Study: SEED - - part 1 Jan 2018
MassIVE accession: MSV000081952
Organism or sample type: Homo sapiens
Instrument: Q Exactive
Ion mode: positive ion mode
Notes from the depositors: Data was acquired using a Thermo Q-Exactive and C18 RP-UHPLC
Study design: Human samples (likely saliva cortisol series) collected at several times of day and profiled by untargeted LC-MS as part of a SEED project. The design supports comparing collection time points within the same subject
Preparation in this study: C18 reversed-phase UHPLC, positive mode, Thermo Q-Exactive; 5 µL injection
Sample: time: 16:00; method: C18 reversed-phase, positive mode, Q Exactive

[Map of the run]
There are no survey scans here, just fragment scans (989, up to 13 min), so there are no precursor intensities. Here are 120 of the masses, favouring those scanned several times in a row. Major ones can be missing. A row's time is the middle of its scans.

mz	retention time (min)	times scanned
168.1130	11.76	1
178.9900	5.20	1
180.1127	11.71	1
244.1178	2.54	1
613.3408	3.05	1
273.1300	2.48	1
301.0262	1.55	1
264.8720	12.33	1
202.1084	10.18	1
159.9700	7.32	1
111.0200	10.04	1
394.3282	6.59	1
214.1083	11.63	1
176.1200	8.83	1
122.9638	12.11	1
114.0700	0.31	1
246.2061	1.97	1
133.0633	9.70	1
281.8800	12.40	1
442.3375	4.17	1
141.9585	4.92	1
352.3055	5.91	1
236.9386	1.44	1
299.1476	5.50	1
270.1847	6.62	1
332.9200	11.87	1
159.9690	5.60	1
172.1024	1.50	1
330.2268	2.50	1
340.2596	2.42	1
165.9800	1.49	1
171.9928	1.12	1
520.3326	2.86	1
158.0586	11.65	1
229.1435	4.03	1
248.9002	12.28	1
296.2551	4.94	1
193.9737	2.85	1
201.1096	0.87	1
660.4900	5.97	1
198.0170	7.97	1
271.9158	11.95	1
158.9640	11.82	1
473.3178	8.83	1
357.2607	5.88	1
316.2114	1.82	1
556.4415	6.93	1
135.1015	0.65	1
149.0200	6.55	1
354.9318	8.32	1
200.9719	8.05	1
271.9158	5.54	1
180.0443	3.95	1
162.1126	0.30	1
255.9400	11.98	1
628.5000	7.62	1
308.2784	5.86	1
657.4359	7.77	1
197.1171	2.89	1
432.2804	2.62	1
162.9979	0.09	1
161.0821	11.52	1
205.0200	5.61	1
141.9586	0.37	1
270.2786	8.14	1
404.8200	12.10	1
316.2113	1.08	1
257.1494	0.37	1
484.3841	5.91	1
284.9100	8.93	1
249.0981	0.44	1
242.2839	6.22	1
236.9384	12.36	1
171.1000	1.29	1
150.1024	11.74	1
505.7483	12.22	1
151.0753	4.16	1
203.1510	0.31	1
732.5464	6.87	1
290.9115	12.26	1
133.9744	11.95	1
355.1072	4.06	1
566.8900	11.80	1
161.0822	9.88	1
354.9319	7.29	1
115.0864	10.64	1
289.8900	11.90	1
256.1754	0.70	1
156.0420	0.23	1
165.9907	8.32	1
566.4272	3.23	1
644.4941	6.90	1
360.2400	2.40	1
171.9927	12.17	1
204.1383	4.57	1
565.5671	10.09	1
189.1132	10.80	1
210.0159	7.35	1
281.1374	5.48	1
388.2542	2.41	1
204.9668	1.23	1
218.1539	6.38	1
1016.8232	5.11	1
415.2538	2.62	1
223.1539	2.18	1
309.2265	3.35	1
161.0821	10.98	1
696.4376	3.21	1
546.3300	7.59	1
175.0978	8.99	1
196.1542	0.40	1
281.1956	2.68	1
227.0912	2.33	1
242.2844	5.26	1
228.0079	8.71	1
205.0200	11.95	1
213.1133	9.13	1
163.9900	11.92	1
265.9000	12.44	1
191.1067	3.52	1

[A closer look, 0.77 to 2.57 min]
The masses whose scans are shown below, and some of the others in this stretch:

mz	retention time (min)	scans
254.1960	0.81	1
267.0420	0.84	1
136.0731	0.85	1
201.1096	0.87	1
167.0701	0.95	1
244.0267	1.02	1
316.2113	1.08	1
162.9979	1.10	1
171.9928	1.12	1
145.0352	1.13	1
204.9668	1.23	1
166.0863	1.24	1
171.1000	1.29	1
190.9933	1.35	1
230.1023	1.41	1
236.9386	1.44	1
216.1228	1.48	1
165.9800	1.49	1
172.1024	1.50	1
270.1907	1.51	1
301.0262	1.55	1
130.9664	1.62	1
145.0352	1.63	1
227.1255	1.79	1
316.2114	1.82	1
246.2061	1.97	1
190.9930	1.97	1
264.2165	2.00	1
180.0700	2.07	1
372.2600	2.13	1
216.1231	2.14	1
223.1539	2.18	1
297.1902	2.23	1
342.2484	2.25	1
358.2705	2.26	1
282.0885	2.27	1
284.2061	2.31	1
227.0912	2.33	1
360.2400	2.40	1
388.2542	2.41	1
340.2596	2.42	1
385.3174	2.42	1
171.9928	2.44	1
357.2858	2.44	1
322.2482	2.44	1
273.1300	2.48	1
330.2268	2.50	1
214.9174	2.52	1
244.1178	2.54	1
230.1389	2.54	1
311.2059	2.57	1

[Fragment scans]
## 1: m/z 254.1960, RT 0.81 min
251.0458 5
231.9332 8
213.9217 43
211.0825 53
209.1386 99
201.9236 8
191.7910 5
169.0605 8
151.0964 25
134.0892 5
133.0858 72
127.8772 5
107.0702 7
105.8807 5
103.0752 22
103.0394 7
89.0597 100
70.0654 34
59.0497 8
Best ion formula, uncertain: C11H28NO5+.
Peak assignments: m/z 59.0497 C3H7O+ | m/z 89.0597 C4H9O2+ | m/z 103.0394 C4H7O3+ | m/z 103.0752 C5H11O2+ | m/z 107.0702 C4H11O3+ | m/z 133.0858 C6H13O3+ | m/z 151.0964 C6H15O4+ | m/z 209.1386 C9H21O5+

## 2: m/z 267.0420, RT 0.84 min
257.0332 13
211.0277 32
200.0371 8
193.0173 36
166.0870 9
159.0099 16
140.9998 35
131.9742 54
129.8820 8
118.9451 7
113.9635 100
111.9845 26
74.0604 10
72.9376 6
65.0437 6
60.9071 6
Probably not a sample metabolite as such: iron adduct ion, FeC10H15N2O3+.

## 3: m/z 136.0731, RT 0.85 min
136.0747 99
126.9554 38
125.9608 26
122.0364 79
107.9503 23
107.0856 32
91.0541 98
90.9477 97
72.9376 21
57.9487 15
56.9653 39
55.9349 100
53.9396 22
Reads as inorganic or metal-containing ion.

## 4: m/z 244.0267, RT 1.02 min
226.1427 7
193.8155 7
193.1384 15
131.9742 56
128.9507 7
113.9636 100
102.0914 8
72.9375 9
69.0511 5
Reads as inorganic or metal-containing ion.

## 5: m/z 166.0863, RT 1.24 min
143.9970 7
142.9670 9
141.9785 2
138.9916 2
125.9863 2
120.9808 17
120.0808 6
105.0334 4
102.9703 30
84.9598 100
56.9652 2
Composition C9H12NO2+; not identified further. Some main peaks are unassigned, so the spectrum may be mixed.

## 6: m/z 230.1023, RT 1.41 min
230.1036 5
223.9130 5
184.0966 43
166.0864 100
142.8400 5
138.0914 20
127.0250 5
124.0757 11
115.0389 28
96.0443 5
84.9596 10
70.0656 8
Likely formula C10H15NO5 ([M+H]+, ion C10H16NO5+). Class: Carboxylic acids and derivatives.
Peak assignments: m/z 70.0656 C4H8N+ | m/z 96.0443 C5H6NO+ | m/z 115.0389 C5H7O3+ | m/z 124.0757 C7H10NO+ | m/z 138.0914 C8H12NO+ | m/z 166.0864 C9H12NO2+ | m/z 184.0966 C9H14NO3+ | m/z 230.1036 precursor
Ranked candidates for C10H15NO5 [M+H]+: 1-(4-carboxybutanoyl)pyrrolidine-2-carboxylic acid, O=C(O)CCCC(=O)N1CCCC1C(=O)O (36%) | none of these (64%)

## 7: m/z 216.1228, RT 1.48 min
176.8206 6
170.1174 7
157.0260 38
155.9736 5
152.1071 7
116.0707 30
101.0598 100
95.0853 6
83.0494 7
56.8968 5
Composition C10H18NO4+; not identified further. Class: Carboxylic acids and derivatives.
Peak assignments: m/z 83.0494 C5H7O+ | m/z 95.0853 C7H11+ | m/z 101.0598 C5H9O2+ | m/z 116.0707 C5H10NO2+ | m/z 152.1071 C9H14NO+ | m/z 170.1174 C9H16NO2+

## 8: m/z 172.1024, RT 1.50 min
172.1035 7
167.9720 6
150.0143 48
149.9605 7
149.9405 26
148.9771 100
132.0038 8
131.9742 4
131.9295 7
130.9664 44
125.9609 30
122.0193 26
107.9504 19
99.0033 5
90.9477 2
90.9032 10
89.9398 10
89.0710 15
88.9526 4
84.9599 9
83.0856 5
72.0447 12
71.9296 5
No confident match or formula.

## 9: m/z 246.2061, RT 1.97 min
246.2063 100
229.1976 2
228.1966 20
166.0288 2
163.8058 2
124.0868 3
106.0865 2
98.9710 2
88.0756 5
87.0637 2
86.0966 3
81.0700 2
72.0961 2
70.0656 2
Best ion formula, uncertain: C13H28NO3+.
Peak assignments: m/z 70.0656 C4H8N+ | m/z 81.0700 C6H9+ | m/z 86.0966 C5H12N+ | m/z 88.0756 C4H10NO+ | m/z 106.0865 C4H12NO2+ | m/z 228.1966 C13H26NO2+ | m/z 246.2063 precursor

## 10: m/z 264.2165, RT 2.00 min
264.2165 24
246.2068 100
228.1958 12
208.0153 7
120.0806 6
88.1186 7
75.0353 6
Best ion formula, uncertain: C13H30NO4+.
Peak assignments: m/z 120.0806 C8H10N+ | m/z 228.1958 C13H26NO2+ | m/z 246.2068 C13H28NO3+ | m/z 264.2165 precursor
Ranked candidates for C13H29NO4 [M+H]+: 5-(octylamino)pentane-1,2,3,4-tetrol, CCCCCCCCNCC(O)C(O)C(O)CO (29%) | none of these (71%)

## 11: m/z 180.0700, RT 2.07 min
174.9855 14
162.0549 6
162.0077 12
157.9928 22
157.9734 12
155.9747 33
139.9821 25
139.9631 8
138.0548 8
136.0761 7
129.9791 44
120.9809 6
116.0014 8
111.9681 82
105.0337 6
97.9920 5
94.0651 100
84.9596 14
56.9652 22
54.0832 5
Unknown.

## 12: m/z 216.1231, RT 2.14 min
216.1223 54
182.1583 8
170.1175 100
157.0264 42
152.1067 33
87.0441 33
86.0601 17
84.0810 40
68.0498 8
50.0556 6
Likely formula C10H17NO4 ([M+H]+, ion C10H18NO4+).
Peak assignments: m/z 68.0498 C4H6N+ | m/z 84.0810 C5H10N+ | m/z 86.0601 C4H8NO+ | m/z 87.0441 C4H7O2+ | m/z 152.1067 C9H14NO+ | m/z 170.1175 C9H16NO2+ | m/z 216.1223 precursor

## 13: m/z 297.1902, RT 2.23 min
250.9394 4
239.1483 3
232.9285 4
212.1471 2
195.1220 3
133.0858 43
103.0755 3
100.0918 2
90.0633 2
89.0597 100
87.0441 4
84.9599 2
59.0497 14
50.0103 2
Likely formula C13H28O7 ([M+H]+, ion C13H29O7+).
Peak assignments: m/z 59.0497 C3H7O+ | m/z 89.0597 C4H9O2+ | m/z 133.0858 C6H13O3+
Ranked candidates for C13H28O7 [M+H]+: hexaethylene glycol monomethyl ether, COCCOCCOCCOCCOCCOCCO (19%) | CC(CO)OCCOCCOCCOCCOCCO (in silico) (11%) | OCCCOCCOCCOCCOCCOCCO (10%) | CC(O)COCCOCCOCCOCCOCCO (9%) | none of these (51%)

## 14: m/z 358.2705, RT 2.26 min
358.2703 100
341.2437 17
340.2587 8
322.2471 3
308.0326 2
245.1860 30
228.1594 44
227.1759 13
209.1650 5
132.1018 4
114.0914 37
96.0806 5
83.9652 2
Likely 6-[6-(6-aminohexanoylamino)hexanoylamino]hexanoic acid, NCCCCCC(=O)NCCCCCC(=O)NCCCCCC(=O)O (C18H35N3O4, [M+H]+).
Peak assignments: m/z 96.0806 C6H10N+ | m/z 114.0914 C6H12NO+ (*C(=O)CCCCCN) | m/z 132.1018 C6H14NO2+ (*NCCCCCC(=O)O) | m/z 209.1650 C12H21N2O+ | m/z 227.1759 C12H23N2O2+ (*C(=O)CCCCCNC(=O)CCCCCN) | m/z 228.1594 C12H22NO3+ (*CCCCCC(=O)NCCCCCC(=O)O) | m/z 245.1860 C12H25N2O3+ (*NCCCCCC(=O)NCCCCCC(=O)O) | m/z 322.2471 C18H32N3O2+ | m/z 340.2587 C18H34N3O3+ | m/z 341.2437 C18H33N2O4+ | m/z 358.2703 precursor
Ranked candidates for C18H35N3O4 [M+H]+: 6-[6-(6-aminohexanoylamino)hexanoylamino]hexanoic acid, NCCCCCC(=O)NCCCCCC(=O)NCCCCCC(=O)O (71%) | none of these (29%)

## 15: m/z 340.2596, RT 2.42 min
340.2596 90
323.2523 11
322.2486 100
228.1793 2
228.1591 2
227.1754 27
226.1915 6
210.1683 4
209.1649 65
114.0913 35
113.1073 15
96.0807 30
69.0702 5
Composition C18H34N3O3+; not identified further.
Peak assignments: m/z 69.0702 C5H9+ | m/z 96.0807 C6H10N+ | m/z 113.1073 C6H13N2+ | m/z 114.0913 C6H12NO+ | m/z 209.1649 C12H21N2O+ | m/z 226.1915 C12H24N3O+ | m/z 227.1754 C12H23N2O2+ | m/z 322.2486 C18H32N3O2+ | m/z 340.2596 precursor

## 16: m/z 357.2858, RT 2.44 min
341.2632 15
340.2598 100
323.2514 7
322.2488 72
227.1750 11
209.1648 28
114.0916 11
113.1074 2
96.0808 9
Composition C18H37N4O3+; not identified further.
Peak assignments: m/z 96.0808 C6H10N+ | m/z 114.0916 C6H12NO+ | m/z 209.1648 C12H21N2O+ | m/z 227.1750 C12H23N2O2+ | m/z 322.2488 C18H32N3O2+ | m/z 340.2598 C18H34N3O3+
Ranked candidates: O=C1CCCCCNC(=O)CCCCCNC(=O)CCCCCN1 as [M+NH4]+ (22%) | NCCCCCC(=O)NCCCCCC(=O)NCCCCCC(N)=O as [M+H]+ (in silico) (5%) | none of these (73%)

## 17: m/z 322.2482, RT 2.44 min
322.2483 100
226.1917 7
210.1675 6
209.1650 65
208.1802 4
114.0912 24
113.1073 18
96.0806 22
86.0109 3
Best ion formula, uncertain: C18H32N3O2+.
Peak assignments: m/z 96.0806 C6H10N+ | m/z 113.1073 C6H13N2+ | m/z 114.0912 C6H12NO+ | m/z 208.1802 C12H22N3+ | m/z 209.1650 C12H21N2O+ | m/z 226.1917 C12H24N3O+ | m/z 322.2483 precursor

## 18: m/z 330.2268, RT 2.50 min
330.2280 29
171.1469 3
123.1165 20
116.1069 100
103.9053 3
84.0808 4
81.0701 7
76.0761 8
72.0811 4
Likely formula C17H31NO5 ([M+H]+, ion C17H32NO5+).
Peak assignments: m/z 76.0761 C3H10NO+ | m/z 81.0701 C6H9+ | m/z 84.0808 C5H10N+ | m/z 116.1069 C6H14NO+ | m/z 123.1165 C9H15+ | m/z 330.2280 precursor
Ranked candidates for C17H31NO5 [M+H]+: COCCN1C(C)(C)CC(OC(=O)CCCC(=O)O)CC1(C)C (in silico) (9%) | COCCN1C(C)(C)CC(OC(=O)CCC(=O)OC)CC1(C)C (in silico) (6%) | none of these (85%)

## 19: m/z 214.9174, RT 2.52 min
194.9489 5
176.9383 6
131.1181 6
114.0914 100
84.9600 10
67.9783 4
Unknown.

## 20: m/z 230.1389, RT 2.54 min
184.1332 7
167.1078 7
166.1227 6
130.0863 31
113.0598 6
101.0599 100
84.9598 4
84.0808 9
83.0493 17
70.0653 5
Likely formula C11H19NO4 ([M+H]+, ion C11H20NO4+).
Peak assignments: m/z 70.0653 C4H8N+ | m/z 83.0493 C5H7O+ | m/z 84.0808 C5H10N+ | m/z 101.0599 C5H9O2+ | m/z 113.0598 C6H9O2+ | m/z 130.0863 C6H12NO2+ | m/z 166.1227 C10H16NO+ | m/z 184.1332 C10H18NO2+

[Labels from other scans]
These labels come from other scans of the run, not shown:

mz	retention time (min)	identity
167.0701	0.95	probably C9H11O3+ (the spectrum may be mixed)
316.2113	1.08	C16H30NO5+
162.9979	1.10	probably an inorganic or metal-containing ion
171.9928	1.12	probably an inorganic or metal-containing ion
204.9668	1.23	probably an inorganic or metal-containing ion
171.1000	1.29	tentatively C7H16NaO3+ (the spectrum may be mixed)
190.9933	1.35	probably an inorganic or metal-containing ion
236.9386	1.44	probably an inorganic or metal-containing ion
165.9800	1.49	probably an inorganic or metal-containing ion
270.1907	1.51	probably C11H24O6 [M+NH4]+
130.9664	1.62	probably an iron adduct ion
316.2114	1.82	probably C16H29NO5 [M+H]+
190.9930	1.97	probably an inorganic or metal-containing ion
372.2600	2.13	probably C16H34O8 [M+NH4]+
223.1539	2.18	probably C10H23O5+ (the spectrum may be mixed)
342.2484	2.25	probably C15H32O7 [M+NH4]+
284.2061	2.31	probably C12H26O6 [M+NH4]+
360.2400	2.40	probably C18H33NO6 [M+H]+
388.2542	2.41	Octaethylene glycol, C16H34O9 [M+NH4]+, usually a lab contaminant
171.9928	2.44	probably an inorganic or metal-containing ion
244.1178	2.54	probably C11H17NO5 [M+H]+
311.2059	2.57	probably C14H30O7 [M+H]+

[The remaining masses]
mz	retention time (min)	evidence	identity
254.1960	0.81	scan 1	tentatively C11H28NO5+
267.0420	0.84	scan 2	probably an iron adduct ion
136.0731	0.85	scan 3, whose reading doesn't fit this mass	unknown
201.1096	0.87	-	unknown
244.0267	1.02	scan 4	probably an inorganic or metal-containing ion
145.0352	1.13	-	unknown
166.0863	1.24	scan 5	probably C9H12NO2+ (the spectrum may be mixed)
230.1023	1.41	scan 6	probably C10H15NO5 [M+H]+
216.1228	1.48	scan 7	C10H18NO4+
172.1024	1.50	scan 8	unknown
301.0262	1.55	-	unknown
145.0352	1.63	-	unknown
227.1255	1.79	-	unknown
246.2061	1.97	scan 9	tentatively C13H28NO3+
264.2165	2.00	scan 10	tentatively C13H30NO4+
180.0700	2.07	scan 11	unknown
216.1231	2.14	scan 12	probably C10H17NO4 [M+H]+
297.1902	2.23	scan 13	probably C13H28O7 [M+H]+
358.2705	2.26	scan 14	likely 6-[6-(6-aminohexanoylamino)hexanoylamino]hexanoic acid, C18H35N3O4 [M+H]+, usually a lab contaminant
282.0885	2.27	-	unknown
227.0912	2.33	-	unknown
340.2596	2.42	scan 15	C18H34N3O3+
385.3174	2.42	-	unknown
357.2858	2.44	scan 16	C18H37N4O3+
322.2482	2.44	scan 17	tentatively C18H32N3O2+
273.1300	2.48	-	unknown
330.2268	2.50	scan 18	probably C17H31NO5 [M+H]+
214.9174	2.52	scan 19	unknown
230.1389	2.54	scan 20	probably C11H19NO4 [M+H]+